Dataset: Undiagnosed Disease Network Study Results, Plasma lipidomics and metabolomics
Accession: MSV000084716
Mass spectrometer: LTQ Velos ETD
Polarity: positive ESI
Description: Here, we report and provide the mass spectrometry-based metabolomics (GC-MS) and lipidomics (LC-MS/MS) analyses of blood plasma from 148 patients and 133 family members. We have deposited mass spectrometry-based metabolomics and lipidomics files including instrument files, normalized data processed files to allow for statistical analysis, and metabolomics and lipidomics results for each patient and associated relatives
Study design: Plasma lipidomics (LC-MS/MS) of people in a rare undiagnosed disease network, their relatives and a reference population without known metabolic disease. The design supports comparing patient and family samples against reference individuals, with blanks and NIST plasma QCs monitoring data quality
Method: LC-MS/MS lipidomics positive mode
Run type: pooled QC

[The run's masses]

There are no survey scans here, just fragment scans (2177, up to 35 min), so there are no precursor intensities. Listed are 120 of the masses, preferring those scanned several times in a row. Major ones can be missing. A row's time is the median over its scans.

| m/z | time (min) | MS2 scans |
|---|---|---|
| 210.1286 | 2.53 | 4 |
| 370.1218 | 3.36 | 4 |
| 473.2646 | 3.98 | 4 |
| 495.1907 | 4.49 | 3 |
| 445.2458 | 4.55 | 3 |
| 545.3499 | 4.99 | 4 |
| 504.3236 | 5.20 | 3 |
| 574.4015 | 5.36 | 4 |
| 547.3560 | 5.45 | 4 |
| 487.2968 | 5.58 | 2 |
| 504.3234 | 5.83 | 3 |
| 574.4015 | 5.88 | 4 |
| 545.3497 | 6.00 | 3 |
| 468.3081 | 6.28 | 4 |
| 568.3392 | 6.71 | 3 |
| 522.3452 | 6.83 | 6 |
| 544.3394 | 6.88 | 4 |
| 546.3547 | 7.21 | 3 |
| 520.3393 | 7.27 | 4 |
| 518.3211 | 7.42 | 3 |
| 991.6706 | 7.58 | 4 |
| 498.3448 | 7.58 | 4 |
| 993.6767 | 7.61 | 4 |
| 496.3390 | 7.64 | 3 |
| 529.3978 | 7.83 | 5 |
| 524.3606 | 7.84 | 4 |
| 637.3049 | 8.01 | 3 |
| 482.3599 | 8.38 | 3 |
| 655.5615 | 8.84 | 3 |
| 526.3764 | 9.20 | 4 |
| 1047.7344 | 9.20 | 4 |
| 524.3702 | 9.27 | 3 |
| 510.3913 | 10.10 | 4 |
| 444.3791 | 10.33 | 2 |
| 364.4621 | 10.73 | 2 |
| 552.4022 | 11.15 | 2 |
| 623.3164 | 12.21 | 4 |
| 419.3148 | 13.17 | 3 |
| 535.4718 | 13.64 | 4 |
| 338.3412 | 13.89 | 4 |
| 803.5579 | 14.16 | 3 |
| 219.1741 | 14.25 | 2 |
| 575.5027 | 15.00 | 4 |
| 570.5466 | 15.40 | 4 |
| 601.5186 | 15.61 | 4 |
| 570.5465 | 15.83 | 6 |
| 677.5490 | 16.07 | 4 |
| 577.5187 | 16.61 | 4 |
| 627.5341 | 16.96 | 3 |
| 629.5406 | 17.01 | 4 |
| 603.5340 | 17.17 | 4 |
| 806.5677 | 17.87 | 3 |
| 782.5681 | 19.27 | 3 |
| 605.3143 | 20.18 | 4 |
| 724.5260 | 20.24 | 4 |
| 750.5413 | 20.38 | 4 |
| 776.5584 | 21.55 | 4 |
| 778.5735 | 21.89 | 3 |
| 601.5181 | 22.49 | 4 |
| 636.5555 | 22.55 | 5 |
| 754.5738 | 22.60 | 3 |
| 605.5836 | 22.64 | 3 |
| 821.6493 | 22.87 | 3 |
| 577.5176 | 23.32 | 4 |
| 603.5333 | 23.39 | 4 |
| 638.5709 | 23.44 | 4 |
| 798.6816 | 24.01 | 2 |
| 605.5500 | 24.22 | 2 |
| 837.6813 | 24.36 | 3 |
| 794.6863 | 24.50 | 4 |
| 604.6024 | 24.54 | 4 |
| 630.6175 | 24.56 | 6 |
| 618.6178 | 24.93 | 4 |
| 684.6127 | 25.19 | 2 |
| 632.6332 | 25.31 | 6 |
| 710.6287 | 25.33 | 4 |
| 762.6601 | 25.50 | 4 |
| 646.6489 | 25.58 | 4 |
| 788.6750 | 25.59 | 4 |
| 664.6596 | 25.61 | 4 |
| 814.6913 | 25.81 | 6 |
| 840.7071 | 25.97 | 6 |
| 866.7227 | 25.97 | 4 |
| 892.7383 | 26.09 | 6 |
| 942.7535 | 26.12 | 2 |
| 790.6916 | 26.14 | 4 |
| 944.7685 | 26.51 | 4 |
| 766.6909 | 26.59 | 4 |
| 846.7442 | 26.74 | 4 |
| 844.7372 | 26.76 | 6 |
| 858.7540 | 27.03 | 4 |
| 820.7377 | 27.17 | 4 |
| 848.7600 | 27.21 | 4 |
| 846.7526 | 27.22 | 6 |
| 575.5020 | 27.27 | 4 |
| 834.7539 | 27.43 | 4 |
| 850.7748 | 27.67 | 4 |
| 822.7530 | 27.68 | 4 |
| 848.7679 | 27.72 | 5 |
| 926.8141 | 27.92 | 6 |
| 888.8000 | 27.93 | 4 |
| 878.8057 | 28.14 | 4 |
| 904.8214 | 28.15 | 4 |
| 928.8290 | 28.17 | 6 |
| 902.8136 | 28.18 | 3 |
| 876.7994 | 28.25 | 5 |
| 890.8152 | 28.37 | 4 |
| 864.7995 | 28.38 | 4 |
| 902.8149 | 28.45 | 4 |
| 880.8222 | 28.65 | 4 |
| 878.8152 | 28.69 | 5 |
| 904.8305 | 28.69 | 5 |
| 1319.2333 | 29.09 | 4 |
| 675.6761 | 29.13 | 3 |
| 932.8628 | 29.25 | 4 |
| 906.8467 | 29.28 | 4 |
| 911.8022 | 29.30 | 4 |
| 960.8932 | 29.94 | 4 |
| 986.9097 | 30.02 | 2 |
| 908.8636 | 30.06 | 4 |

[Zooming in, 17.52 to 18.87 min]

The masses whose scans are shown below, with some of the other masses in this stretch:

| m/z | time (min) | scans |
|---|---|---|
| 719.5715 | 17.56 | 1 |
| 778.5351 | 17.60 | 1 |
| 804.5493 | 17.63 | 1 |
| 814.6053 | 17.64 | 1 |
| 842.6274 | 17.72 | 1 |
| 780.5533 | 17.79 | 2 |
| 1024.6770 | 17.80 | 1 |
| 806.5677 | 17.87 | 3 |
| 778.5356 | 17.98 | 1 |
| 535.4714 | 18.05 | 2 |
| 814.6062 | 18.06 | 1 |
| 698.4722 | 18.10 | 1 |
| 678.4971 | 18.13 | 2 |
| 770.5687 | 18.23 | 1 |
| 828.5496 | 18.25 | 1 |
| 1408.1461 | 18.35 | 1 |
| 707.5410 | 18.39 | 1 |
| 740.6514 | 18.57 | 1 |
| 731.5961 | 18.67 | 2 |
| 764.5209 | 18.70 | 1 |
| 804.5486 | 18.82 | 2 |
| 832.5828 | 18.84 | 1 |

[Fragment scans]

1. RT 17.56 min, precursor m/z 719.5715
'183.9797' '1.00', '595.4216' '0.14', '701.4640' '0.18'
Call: C39H80N2O7P+; most likely C39H79N2O7P as [M+H]+. No structure assigned. This scan alone may not settle the call. Estimated probability 0.72.

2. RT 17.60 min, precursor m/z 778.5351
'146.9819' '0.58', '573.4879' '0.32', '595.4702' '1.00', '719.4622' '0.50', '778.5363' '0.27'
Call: Tentative composition C42H78NNaO8P+. Estimated probability 0.51. Class: Glycerophospholipids.
Peaks:
- m/z 146.9819 C2H5NaO4P+
- m/z 719.4622 C39H69NaO8P+
- m/z 778.5363 C42H78NNaO8P+ (precursor)

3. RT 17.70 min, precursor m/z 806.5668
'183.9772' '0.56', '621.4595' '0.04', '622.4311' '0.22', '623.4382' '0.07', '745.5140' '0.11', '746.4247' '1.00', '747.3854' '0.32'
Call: Tentative composition C46H81NO8P+. This scan alone may not settle the call. Much of the strong signal is not assigned to this ion.

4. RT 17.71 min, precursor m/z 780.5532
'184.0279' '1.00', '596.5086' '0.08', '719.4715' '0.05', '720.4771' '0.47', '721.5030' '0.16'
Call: C44H79NO8P+; most likely C44H78NO8P as [M+H]+. No structure assigned. This scan alone may not settle the call. Estimated probability 0.81.
Peaks:
- m/z 184.0279 C8H9O3P+•
- m/z 721.5030 C41H72NO7P+•

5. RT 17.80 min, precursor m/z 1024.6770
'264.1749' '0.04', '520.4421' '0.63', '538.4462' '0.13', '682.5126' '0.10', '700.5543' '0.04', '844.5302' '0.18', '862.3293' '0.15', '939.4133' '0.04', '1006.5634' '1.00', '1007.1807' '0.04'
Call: Tentative composition C52H98NO18+. This scan alone may not settle the call. Much of the strong signal is not assigned to this ion.

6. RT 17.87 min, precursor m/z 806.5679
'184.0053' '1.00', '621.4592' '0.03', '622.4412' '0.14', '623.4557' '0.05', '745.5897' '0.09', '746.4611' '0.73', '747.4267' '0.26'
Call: Tentative composition C46H81NO8P+. Much of the strong signal is not assigned to this ion.

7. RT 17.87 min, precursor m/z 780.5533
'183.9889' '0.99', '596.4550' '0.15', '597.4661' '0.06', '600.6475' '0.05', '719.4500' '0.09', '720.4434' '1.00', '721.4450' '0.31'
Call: Tentative composition C44H79NO8P+. Much of the strong signal is not assigned to this ion.

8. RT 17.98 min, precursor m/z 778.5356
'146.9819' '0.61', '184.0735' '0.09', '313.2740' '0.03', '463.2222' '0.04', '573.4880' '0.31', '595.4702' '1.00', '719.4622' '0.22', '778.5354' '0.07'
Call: Tentative composition C42H78NNaO8P+. Estimated probability 0.51.
Peaks:
- m/z 146.9819 C2H5NaO4P+
- m/z 463.2222 C23H37NaO6P+
- m/z 719.4622 C39H69NaO8P+
- m/z 778.5354 C42H78NNaO8P+ (precursor)

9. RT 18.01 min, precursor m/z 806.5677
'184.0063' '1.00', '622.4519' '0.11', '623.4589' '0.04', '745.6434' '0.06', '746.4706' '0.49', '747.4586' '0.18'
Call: Tentative composition C46H81NO8P+. This scan alone may not settle the call.

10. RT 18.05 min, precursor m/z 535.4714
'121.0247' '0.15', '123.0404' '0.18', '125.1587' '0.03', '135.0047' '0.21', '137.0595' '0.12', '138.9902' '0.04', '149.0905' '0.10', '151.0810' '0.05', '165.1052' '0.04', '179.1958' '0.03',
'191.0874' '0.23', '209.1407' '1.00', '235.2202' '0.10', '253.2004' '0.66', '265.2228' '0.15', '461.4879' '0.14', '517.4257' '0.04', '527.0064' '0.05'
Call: Ion formula C34H63O4+; adduct and structure open. This scan alone may not settle the call. Much of the strong signal is not assigned to this ion.

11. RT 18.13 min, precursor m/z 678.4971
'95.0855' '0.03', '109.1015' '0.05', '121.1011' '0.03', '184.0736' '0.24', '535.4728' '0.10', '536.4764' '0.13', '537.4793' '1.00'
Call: Tentative composition C36H71NO8P+. The selected precursor is its M+2 isotope peak. Estimated probability 0.66.

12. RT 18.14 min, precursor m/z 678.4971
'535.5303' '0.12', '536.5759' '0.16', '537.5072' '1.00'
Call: Likely inorganic or metal-containing ion. This scan alone may not settle the call. Estimated probability 0.78.

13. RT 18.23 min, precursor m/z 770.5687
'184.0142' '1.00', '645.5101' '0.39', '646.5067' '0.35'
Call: Tentative composition C43H81NO8P+. Estimated probability 0.73.

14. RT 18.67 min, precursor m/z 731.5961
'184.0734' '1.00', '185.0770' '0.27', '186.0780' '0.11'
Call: Tentative composition C41H82N2O6P+. The selected precursor is its M+2 isotope peak. Estimated probability 0.52.

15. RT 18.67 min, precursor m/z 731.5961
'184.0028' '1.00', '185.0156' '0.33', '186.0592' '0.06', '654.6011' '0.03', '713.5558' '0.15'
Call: Tentative composition C41H82N2O6P+. The selected precursor is its M+2 isotope peak.

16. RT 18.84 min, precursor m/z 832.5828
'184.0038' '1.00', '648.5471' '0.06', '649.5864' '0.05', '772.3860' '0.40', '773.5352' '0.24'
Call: Tentatively the lipid PC 40:7 (C48H82NO8P, [M+H]+). Estimated probability 0.59.
Peaks:
- m/z 648.5471 C40H75NO3P+
- m/z 773.5352 C45H76NO7P+•

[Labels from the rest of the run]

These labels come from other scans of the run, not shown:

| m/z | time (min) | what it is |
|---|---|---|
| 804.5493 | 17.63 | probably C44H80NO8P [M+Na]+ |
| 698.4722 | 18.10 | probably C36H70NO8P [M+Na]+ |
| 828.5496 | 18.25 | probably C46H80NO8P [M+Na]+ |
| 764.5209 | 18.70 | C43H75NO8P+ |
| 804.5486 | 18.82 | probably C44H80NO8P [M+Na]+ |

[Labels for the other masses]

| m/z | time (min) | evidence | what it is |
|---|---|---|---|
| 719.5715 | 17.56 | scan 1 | probably C39H79N2O7P [M+H]+ |
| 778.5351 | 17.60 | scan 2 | tentatively C42H78NNaO8P+ |
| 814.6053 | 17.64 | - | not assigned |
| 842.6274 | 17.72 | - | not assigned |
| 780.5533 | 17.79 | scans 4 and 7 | probably C44H78NO8P [M+H]+ |
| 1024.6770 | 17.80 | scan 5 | tentatively C52H98NO18+ (the spectrum may be mixed) |
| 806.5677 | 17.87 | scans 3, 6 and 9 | tentatively C46H81NO8P+ (the spectrum may be mixed) |
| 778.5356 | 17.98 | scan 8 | tentatively C42H78NNaO8P+ |
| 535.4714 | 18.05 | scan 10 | probably C34H63O4+ (the spectrum may be mixed) |
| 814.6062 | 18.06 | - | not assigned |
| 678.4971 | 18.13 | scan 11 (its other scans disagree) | perhaps an isotope peak of C36H71NO8P+ |
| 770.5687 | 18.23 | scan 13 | tentatively C43H81NO8P+ |
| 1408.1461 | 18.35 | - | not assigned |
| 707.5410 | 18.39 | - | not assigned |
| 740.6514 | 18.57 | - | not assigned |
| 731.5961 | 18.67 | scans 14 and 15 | perhaps an isotope peak of C41H82N2O6P+ |
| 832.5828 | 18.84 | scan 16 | tentatively PC 40:7, C48H82NO8P [M+H]+ |